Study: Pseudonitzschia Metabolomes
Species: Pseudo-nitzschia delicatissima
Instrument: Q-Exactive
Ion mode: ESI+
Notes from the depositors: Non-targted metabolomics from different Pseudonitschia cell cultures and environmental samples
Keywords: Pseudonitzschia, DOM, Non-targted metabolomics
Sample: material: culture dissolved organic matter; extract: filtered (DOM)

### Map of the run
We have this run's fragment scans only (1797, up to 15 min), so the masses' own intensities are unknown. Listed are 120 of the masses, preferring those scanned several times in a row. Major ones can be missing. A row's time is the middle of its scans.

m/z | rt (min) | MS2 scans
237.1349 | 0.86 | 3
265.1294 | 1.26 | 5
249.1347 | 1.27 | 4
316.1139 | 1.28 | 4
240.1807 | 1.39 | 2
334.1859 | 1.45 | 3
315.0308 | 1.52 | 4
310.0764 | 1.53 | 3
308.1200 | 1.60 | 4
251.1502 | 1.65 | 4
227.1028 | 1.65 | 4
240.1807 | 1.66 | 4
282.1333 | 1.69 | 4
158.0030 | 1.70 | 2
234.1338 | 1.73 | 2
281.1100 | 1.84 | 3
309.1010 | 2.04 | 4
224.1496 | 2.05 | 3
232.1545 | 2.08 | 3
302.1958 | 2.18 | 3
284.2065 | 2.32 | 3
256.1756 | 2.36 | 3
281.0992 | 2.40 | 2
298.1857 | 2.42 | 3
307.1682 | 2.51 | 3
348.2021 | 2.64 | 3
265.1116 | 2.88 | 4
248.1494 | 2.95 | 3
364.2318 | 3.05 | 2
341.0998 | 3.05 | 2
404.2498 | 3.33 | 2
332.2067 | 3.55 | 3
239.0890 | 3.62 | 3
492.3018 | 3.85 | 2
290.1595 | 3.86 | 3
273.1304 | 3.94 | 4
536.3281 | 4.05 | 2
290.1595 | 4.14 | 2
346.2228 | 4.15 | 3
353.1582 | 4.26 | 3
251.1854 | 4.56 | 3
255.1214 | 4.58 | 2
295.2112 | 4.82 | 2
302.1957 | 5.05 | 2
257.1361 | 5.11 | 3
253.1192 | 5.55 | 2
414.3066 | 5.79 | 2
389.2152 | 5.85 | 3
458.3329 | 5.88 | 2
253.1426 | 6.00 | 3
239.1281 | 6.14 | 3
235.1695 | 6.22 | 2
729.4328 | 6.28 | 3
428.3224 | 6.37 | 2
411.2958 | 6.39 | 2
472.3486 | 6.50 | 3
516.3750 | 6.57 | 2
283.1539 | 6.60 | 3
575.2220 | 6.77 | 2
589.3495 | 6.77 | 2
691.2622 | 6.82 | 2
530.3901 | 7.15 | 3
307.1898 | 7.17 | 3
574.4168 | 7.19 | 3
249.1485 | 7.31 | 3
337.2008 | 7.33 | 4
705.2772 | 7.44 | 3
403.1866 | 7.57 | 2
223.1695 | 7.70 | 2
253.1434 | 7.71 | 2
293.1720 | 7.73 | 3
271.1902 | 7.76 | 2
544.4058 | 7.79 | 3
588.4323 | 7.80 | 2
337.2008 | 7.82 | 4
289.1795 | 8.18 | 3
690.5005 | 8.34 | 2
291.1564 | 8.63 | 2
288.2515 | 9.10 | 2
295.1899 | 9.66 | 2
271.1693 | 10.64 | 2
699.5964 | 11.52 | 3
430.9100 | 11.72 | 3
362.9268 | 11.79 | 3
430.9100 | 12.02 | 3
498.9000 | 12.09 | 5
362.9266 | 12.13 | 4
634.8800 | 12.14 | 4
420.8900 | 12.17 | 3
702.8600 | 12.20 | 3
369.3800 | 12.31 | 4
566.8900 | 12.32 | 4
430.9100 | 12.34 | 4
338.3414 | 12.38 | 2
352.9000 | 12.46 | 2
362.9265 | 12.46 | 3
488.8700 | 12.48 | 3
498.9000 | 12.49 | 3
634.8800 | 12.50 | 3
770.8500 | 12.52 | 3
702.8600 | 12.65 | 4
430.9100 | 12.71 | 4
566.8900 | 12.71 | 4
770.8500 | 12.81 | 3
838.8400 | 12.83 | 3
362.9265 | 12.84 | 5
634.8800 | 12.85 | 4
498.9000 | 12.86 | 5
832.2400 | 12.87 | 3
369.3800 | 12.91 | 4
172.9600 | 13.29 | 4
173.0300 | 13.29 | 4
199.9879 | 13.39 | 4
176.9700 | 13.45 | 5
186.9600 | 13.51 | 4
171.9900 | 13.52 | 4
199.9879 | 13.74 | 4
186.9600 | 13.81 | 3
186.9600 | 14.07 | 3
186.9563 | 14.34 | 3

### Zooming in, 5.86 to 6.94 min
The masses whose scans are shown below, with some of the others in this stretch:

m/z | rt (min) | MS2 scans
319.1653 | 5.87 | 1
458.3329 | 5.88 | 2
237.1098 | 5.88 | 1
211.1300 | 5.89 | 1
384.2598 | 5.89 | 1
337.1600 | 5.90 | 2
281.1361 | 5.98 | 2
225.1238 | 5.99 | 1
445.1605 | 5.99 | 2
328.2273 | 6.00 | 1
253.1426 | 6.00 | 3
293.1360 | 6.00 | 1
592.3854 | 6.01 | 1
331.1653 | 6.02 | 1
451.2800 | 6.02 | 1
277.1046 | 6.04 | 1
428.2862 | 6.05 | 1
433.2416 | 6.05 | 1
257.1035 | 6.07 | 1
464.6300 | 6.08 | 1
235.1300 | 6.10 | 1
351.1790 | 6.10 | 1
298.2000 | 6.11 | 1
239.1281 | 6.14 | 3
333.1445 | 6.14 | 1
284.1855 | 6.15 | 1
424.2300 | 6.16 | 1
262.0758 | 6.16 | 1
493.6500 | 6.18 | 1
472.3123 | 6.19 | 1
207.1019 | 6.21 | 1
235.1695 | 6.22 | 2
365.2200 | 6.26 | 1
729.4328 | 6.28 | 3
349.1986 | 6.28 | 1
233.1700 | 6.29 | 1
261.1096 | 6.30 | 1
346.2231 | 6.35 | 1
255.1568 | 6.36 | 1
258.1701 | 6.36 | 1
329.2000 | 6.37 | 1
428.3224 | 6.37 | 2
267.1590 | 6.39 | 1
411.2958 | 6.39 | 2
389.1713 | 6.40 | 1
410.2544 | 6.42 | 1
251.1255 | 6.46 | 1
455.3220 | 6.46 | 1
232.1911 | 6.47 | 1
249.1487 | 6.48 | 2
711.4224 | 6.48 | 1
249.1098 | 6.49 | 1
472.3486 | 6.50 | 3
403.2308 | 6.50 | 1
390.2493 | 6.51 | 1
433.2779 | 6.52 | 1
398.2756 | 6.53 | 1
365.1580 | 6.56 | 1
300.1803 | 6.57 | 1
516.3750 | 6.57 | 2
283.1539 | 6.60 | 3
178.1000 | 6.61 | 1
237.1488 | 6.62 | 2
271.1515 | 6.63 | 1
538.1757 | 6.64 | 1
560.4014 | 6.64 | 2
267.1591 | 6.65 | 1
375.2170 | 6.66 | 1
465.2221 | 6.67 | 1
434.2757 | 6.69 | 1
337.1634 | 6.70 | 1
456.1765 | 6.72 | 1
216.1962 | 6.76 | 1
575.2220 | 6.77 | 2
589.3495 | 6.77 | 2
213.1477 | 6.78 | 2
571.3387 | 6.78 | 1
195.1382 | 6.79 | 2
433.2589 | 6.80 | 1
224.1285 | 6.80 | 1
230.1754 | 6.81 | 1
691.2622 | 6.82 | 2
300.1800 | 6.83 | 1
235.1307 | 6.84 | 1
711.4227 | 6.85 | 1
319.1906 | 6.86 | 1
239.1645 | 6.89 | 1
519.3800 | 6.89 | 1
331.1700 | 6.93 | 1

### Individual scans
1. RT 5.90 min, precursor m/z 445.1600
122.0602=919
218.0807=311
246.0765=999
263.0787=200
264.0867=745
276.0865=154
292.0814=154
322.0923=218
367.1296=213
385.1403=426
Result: Candidate ion formulas, none certain: C22H25N2O8+, score 0.27. Losses from the precursor: C2H4O2 to 385.1403. Low-mass fragments fit 122.0602 C7H8NO+.

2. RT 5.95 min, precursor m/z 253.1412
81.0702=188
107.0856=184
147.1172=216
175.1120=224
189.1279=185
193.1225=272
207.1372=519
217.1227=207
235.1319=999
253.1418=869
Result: Low-mass fragments fit 81.0702 C6H9+.

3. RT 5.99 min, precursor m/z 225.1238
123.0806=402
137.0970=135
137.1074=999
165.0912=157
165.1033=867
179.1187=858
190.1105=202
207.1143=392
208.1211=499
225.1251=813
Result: C11H17N2O3+; most likely C11H16N2O3 as [M+H]+. No structure assigned.
Annotated peaks: 225.1251 C11H17N2O3+ precursor; 208.1211 C11H16N2O2+•; 190.1105 C11H14N2O+•; 179.1187 C10H15N2O+ (CH2O2 lost); 165.1033 C9H13N2O+ (C2H4O2 lost); 165.0912 C10H13O2+ (CH4N2O lost); 137.1074 C8H13N2+ (C3H4O3 lost); 137.0970 C9H13O+ (C2H4N2O2 lost); 123.0806 C8H11O+

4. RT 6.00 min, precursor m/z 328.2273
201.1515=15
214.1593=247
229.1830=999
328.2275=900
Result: Tentative composition C21H30NO2+.
Annotated peaks: 328.2275 C21H30NO2+ precursor; 229.1830 C16H23N+•; 214.1593 C15H20N+

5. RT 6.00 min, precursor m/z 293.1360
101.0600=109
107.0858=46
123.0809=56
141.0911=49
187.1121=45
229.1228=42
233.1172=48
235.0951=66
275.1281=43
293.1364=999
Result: Tentative composition C14H22NaO5+.
Annotated peaks: 293.1364 C14H22NaO5+ precursor; 235.0951 C11H16NaO4+ (C3H6O lost); 233.1172 C14H17O3+; 187.1121 C13H15O+; 141.0911 C8H13O2+; 123.0809 C8H11O+; 107.0858 C8H11+; 101.0600 C5H9O2+

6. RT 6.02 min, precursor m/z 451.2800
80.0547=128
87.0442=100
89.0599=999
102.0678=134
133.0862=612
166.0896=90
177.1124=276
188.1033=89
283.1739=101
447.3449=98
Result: Tentative composition C24H39N2O6+. A better scan would help confirm this.
Annotated peaks: 87.0442 C4H7O2+

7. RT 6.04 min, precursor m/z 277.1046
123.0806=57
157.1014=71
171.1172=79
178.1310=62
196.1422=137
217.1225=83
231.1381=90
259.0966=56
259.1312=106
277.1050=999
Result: C13H18NaO5+; most likely C13H18O5 as [M+Na]+. No structure assigned.

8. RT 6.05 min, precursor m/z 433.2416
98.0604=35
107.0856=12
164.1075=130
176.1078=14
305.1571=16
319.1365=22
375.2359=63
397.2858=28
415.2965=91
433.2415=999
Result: Ion formula C19H38NaO9+; adduct and structure open. A better scan would help confirm this.

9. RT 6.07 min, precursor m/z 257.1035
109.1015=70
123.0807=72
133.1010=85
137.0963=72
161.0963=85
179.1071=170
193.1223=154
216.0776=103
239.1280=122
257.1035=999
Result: Tentative composition C13H13N4O2+. The call may need more than this one scan.

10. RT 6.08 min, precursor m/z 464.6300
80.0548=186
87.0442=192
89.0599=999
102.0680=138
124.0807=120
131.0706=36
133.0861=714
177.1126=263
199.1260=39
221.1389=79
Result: Low-mass fragments fit 133.0861 C6H13O3+, 89.0599 C4H9O2+, 87.0442 C4H7O2+. Often a marker: 133.0861 (polyethylene glycol unit), 89.0599 (polyethylene glycol unit); isomers are possible.

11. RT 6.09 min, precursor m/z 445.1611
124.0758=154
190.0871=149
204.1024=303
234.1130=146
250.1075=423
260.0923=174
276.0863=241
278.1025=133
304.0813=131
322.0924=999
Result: Tentative composition C22H25N2O8+.
Annotated peaks: 322.0924 C15H16NO7+; 304.0813 C15H14NO6+; 278.1025 C14H16NO5+; 276.0863 C14H14NO5+; 260.0923 C14H14NO4+; 250.1075 C13H16NO4+; 234.1130 C13H16NO3+; 204.1024 C12H14NO2+; 190.0871 C11H12NO2+; 124.0758 C7H10NO+

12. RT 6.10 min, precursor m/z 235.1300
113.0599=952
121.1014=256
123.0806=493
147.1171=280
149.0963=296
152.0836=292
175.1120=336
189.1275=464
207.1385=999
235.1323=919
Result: Low-mass fragments fit 123.0806 C8H11O+, 121.1014 C9H13+, 113.0599 C6H9O2+.

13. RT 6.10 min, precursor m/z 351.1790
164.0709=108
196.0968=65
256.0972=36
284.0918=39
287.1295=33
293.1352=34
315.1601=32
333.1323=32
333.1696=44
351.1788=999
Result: Tentative composition C19H27O6+. A better scan would help confirm this.
Annotated peaks: 351.1788 C19H27O6+ precursor; 333.1696 C19H25O5+ (H2O lost); 315.1601 C19H23O4+ (2 H2O lost)

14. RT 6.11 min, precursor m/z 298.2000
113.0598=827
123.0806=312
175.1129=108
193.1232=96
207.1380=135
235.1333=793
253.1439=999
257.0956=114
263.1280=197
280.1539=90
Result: Tentative composition C16H28NO4+.
Annotated peaks: 253.1439 C14H21O4+ (C2H7N lost); 235.1333 C14H19O3+; 207.1380 C13H19O2+ (C3H9NO2 lost); 193.1232 C12H17O2+; 123.0806 C8H11O+; 113.0598 C6H9O2+

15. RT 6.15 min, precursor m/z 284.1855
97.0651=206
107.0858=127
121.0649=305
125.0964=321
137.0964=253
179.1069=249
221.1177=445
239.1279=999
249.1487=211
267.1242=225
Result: Tentative composition C15H26NO4+. This ion alone may not settle the call.
Annotated peaks: 249.1487 C15H21O3+ (H2O + NH3 lost); 239.1279 C13H19O4+ (C2H7N lost); 221.1177 C13H17O3+; 179.1069 C11H15O2+; 137.0964 C9H13O+; 125.0964 C8H13O+; 121.0649 C8H9O+; 107.0858 C8H11+; 97.0651 C6H9O+

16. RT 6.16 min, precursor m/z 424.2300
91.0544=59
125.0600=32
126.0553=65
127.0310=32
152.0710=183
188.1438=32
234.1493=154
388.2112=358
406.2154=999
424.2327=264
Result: Low-mass fragments fit 152.0710 C8H10NO2+, 126.0553 C6H8NO2+, 91.0544 C7H7+.

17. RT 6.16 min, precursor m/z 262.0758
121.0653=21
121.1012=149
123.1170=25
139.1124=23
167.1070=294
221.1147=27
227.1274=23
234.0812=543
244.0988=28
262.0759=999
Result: Reads as metal adduct ion.

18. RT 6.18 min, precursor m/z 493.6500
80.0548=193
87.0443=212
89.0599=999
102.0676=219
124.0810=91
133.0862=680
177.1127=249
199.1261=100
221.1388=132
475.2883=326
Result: Low-mass fragments fit 133.0862 C6H13O3+, 89.0599 C4H9O2+, 87.0443 C4H7O2+. Often a marker: 133.0862 (polyethylene glycol unit), 89.0599 (polyethylene glycol unit); isomers are possible.

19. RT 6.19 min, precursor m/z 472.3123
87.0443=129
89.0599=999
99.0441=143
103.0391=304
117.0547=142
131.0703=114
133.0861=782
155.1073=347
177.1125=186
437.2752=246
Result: C21H46NO10+; most likely C21H42O10 as [M+NH4]+. No structure assigned.
Annotated peaks: 437.2752 C21H41O9+ (H2O + NH3 lost); 177.1125 C8H17O4+; 155.1073 C9H15O2+; 133.0861 C6H13O3+; 131.0703 C6H11O3+; 117.0547 C5H9O3+; 103.0391 C4H7O3+; 99.0441 C5H7O2+; 89.0599 C4H9O2+; 87.0443 C4H7O2+

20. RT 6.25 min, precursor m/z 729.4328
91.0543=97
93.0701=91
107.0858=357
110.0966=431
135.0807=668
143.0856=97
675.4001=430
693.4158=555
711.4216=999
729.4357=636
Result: C40H61N2O10+; most likely C40H60N2O10 as [M+H]+. No structure assigned.
Annotated peaks: 729.4357 C40H61N2O10+ precursor; 711.4216 C40H59N2O9+ (H2O lost); 675.4001 C40H55N2O7+ (3 H2O lost); 143.0856 C11H11+; 135.0807 C9H11O+; 110.0966 C7H12N+; 107.0858 C8H11+; 93.0701 C7H9+; 91.0543 C7H7+

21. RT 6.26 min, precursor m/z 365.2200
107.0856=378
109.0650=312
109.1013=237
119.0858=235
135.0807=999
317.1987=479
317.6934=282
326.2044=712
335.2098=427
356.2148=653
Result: Losses from the precursor: CH2O to 335.2098. Low-mass fragments fit 135.0807 C9H11O+, 119.0858 C9H11+, 109.1013 C8H13+, 109.0650 C7H9O+, 107.0856 C8H11+.

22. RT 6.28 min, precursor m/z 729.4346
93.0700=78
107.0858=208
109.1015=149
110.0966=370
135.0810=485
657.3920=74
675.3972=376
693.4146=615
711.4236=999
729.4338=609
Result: C40H61N2O10+; most likely C40H60N2O10 as [M+H]+. No structure assigned.
Annotated peaks: 729.4338 C40H61N2O10+ precursor; 711.4236 C40H59N2O9+ (H2O lost); 693.4146 C40H57N2O8+ (2 H2O lost); 675.3972 C37H57NO10+•; 657.3920 C40H53N2O6+; 135.0810 C9H11O+; 110.0966 C7H12N+; 109.1015 C8H13+; 107.0858 C8H11+; 93.0700 C7H9+

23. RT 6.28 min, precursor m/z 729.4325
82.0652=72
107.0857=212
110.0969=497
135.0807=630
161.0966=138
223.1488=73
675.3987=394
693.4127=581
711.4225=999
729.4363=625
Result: C40H61N2O10+; most likely C40H60N2O10 as [M+H]+. No structure assigned.
Annotated peaks: 729.4363 C40H61N2O10+ precursor; 711.4225 C40H59N2O9+ (H2O lost); 693.4127 C40H57N2O8+ (2 H2O lost); 223.1488 C17H19+; 161.0966 C11H13O+; 135.0807 C9H11O+; 110.0969 C7H12N+; 107.0857 C8H11+; 82.0652 C5H8N+

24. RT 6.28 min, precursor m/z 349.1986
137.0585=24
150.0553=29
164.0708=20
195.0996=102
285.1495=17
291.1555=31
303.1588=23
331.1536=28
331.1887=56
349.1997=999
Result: Tentative composition C18H30NaO5+. The call may need more than this one scan.
Annotated peaks: 349.1997 C18H30NaO5+ precursor; 331.1887 C18H28NaO4+ (H2O lost); 195.0996 C9H16NaO3+

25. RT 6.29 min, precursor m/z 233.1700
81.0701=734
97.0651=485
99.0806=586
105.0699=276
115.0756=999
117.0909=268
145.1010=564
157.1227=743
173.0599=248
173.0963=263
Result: Low-mass fragments fit 99.0806 C6H11O+.

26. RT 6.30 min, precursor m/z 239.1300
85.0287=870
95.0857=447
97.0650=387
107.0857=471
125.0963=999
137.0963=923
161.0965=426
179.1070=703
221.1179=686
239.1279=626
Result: C13H19O4+; most likely C13H18O4 as [M+H]+. No structure assigned.
Annotated peaks: 239.1279 C13H19O4+ precursor; 221.1179 C13H17O3+ (H2O lost); 179.1070 C11H15O2+ (C2H4O2 lost); 161.0965 C11H13O+ (C2H6O3 lost); 137.0963 C9H13O+; 125.0963 C8H13O+; 107.0857 C8H11+; 97.0650 C6H9O+; 95.0857 C7H11+; 85.0287 C4H5O2+

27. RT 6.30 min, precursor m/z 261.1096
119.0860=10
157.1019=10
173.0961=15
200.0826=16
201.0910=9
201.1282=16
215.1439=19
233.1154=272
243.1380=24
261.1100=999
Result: Ion formula C13H18NaO4+; adduct and structure open. A better scan would help confirm this.
Annotated peaks: 261.1100 C13H18NaO4+ precursor; 233.1154 C12H18NaO3+ (CO lost); 173.0961 C12H13O+

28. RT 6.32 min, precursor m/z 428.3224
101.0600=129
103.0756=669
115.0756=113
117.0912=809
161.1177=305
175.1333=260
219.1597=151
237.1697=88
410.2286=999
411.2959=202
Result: C20H46NO8+; most likely C20H42O8 as [M+NH4]+. No structure assigned.
Annotated peaks: 411.2959 C20H43O8+ (NH3 lost); 237.1697 C11H25O5+; 219.1597 C11H23O4+; 175.1333 C9H19O3+; 161.1177 C8H17O3+; 117.0912 C6H13O2+; 115.0756 C6H11O2+; 103.0756 C5H11O2+; 101.0600 C5H9O2+

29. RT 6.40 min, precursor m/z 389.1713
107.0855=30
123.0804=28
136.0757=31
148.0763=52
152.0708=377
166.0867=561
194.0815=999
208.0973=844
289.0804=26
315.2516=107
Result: C20H25N2O6+; most likely C20H24N2O6 as [M+H]+. No structure assigned.
Structure candidates for C20H24N2O6 [M+H]+, most likely first: COC(=O)CCc1c(Cc2[nH]c(C=O)c(C)c2CCC(=O)O)[nH]c(C=O)c1C 45%; none of these 55%
Annotated peaks: 208.0973 C11H14NO3+; 194.0815 C10H12NO3+; 166.0867 C9H12NO2+; 152.0708 C8H10NO2+; 148.0763 C9H10NO+

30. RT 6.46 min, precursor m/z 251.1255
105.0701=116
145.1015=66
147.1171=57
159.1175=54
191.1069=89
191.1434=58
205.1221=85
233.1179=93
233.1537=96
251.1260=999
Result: C12H20NaO4+; most likely C12H20O4 as [M+Na]+. No structure assigned.
Annotated peaks: 251.1260 C12H20NaO4+ precursor; 191.1069 C12H15O2+; 159.1175 C12H15+; 147.1171 C11H15+; 145.1015 C11H13+; 105.0701 C8H9+

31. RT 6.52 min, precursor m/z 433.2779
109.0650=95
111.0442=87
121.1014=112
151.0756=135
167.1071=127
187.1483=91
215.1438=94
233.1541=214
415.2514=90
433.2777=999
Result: C20H42NaO8+; most likely C20H42O8 as [M+Na]+. No structure assigned. This ion alone may not settle the call.
Annotated peaks: 433.2777 C20H42NaO8+ precursor; 233.1541 C15H21O2+; 215.1438 C15H19O+; 187.1483 C14H19+; 167.1071 C10H15O2+; 151.0756 C9H11O2+; 121.1014 C9H13+; 111.0442 C6H7O2+; 109.0650 C7H9O+

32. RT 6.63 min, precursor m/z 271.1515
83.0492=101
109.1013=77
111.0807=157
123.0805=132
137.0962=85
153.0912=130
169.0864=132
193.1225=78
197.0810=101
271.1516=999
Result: Candidate ion formulas, none certain: C12H24NaO5+, score 0.31. Low-mass fragments fit 109.1013 C8H13+.

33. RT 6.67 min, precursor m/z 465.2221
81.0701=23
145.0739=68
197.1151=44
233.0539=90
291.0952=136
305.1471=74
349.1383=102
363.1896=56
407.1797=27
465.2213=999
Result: Low-mass fragments fit 81.0701 C6H9+.

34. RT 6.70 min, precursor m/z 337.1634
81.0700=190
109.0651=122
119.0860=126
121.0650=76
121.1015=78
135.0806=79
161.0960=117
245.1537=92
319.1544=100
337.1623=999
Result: Candidate ion formulas, none certain: C18H25O6+, score 0.85. The first would be C18H24O6 as [M+H]+. Under C18H25O6+: assigned ions: 319.1544 C18H23O5+, 245.1537 C16H21O2+, 161.0960 C11H13O+, 135.0806 C9H11O+, 121.1015 C9H13+, 121.0650 C8H9O+, 119.0860 C9H11+, 109.0651 C7H9O+, 81.0700 C6H9+.

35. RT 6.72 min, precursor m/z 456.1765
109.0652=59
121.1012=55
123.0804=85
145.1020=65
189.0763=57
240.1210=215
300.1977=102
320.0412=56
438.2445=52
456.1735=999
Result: Low-mass fragments fit 145.1020 C11H13+, 123.0804 C8H11O+, 121.1012 C9H13+, 109.0652 C7H9O+.

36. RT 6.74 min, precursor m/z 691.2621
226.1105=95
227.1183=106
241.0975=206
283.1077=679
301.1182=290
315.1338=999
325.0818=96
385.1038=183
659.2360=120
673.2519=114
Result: Tentative composition C35H39N4O11+.
Annotated peaks: 673.2519 C35H37N4O10+ (H2O lost); 659.2360 C34H35N4O10+ (CH4O lost); 385.1038 C19H17N2O7+; 325.0818 C17H13N2O5+; 315.1338 C17H19N2O4+; 301.1182 C16H17N2O4+; 283.1077 C16H15N2O3+; 241.0975 C14H13N2O2+; 227.1183 C14H15N2O+

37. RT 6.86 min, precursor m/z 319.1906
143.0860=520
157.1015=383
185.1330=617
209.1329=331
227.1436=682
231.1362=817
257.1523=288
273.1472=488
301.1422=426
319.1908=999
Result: Ion formula C19H27O4+; adduct and structure open.
Annotated peaks: 319.1908 C19H27O4+ precursor; 227.1436 C16H19O+ (C3H8O3 lost); 209.1329 C16H17+; 185.1330 C14H17+; 157.1015 C12H13+; 143.0860 C11H11+

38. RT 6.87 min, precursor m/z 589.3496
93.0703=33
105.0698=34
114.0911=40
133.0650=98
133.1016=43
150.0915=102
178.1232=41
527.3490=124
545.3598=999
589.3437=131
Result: Tentative composition C32H49N2O8+.
Annotated peaks: 589.3437 C32H49N2O8+ precursor; 545.3598 C31H49N2O6+ (CO2 lost); 527.3490 C31H47N2O5+ (CH2O3 lost); 178.1232 C11H16NO+; 150.0915 C9H12NO+; 133.1016 C10H13+; 133.0650 C9H9O+

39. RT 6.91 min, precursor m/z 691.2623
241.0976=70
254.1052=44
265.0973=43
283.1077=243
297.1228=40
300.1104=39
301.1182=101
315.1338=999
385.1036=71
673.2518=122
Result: Tentative composition C35H39N4O11+.
Annotated peaks: 673.2518 C35H37N4O10+ (H2O lost); 385.1036 C19H17N2O7+; 315.1338 C17H19N2O4+; 301.1182 C16H17N2O4+; 283.1077 C16H15N2O3+; 265.0973 C16H13N2O2+; 241.0976 C14H13N2O2+

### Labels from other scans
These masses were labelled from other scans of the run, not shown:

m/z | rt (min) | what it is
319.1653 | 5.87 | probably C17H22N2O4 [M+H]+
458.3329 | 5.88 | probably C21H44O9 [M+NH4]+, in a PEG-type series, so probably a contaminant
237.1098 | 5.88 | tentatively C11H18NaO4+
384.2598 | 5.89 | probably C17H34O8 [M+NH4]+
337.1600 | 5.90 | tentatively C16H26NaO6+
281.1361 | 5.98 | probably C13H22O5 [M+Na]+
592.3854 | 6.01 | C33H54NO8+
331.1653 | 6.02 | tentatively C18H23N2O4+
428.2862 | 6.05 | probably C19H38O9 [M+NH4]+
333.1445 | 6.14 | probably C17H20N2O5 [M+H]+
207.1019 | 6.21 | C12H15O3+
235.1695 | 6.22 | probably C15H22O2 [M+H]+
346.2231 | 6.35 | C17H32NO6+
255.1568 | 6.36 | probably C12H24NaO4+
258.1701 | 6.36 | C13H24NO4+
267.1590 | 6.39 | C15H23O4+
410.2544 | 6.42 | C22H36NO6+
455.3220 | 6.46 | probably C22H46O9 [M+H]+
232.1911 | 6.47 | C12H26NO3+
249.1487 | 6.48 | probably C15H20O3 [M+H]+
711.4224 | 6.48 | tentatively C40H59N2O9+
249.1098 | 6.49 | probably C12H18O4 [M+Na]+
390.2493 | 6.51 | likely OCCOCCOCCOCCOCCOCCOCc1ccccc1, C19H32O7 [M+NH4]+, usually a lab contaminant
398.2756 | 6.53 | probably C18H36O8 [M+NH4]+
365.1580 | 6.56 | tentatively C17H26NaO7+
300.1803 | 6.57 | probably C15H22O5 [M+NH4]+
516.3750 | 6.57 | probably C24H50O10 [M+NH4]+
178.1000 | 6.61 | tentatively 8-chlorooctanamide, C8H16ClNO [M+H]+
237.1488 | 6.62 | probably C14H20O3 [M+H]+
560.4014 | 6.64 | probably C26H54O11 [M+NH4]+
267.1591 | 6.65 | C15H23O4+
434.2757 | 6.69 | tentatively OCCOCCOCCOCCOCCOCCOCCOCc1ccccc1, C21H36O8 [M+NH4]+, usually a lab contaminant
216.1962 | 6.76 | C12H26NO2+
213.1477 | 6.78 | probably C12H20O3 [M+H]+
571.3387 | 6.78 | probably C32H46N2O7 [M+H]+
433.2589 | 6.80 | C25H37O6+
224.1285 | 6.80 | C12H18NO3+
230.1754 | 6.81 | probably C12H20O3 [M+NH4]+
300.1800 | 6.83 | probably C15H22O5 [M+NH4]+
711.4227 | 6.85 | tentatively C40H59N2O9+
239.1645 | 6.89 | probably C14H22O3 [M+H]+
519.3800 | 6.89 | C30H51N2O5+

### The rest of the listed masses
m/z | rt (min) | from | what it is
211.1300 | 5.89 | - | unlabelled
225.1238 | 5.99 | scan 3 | probably C11H16N2O3 [M+H]+
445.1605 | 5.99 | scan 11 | tentatively C22H25N2O8+
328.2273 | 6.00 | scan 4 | tentatively C21H30NO2+
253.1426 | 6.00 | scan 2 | unlabelled
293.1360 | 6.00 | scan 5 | tentatively C14H22NaO5+
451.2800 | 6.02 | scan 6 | tentatively C24H39N2O6+
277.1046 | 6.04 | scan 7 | probably C13H18O5 [M+Na]+
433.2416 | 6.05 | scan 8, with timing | probably [M+Na]+ of the molecule that gives 428.2862 (C19H38O9)
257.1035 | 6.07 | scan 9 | tentatively C13H13N4O2+
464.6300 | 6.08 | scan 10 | unlabelled
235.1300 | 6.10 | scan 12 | unlabelled
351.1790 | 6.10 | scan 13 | tentatively C19H27O6+
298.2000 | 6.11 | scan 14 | tentatively C16H28NO4+
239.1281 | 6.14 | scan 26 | probably C13H18O4 [M+H]+
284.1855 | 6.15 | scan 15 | tentatively C15H26NO4+
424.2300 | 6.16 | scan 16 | unlabelled
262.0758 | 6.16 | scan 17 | probably a metal adduct ion
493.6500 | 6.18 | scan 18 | unlabelled
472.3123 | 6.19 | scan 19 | probably C21H42O10 [M+NH4]+
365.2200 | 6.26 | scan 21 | unlabelled
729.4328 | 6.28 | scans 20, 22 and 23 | probably C40H60N2O10 [M+H]+
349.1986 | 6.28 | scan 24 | tentatively C18H30NaO5+
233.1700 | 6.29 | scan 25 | unlabelled
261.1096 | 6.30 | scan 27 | probably C13H18NaO4+
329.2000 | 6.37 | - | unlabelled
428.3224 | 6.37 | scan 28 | probably C20H42O8 [M+NH4]+
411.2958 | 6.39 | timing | probably [M+H]+ of the molecule that gives 428.3224 (C20H42O8)
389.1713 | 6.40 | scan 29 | probably C20H24N2O6 [M+H]+
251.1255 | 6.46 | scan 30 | probably C12H20O4 [M+Na]+
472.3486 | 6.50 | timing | probably [M+NH4]+ of the molecule that gives 455.3220 (C22H46O9)
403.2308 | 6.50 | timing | probably [M+Na]+ of the molecule that gives 398.2756 (C18H36O8)
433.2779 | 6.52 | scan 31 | probably C20H42O8 [M+Na]+
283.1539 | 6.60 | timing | probably [M+H]+ of the molecule that gives 300.1803 (C15H22O5)
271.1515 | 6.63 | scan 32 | unlabelled
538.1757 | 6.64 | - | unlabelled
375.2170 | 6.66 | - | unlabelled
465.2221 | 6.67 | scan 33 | unlabelled
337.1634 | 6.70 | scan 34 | unlabelled
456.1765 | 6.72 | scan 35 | unlabelled
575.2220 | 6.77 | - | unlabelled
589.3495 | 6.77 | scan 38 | tentatively C32H49N2O8+
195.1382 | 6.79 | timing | probably [M+H-H2O]+ of the molecule that gives 230.1754 (C12H20O3)
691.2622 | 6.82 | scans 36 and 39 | tentatively C35H39N4O11+
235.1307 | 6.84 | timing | probably [M+Na]+ of the molecule that gives 230.1754 (C12H20O3)
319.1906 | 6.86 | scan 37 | C19H27O4+
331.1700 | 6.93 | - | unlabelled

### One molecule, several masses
- At 6.05 min, 2 masses probably come from one molecule, C19H38O9: 428.2862 [M+NH4]+ and 433.2416 [M+Na]+.
- At 6.37 min, 2 masses probably come from one molecule, C20H42O8: 428.3224 [M+NH4]+ and 411.2958 [M+H]+.
- At 6.46 min, 2 masses probably come from one molecule, C22H46O9: 455.3220 [M+H]+ and 472.3486 [M+NH4]+.
- At 6.53 min, 2 masses probably come from one molecule, C18H36O8: 398.2756 [M+NH4]+ and 403.2308 [M+Na]+.
- At 6.57 min, 2 masses probably come from one molecule, C15H22O5: 300.1803 [M+NH4]+ and 283.1539 [M+H]+.
- At 6.81 min, 3 masses probably come from one molecule, C12H20O3: 230.1754 [M+NH4]+, 235.1307 [M+Na]+ and 195.1382 [M+H-H2O]+.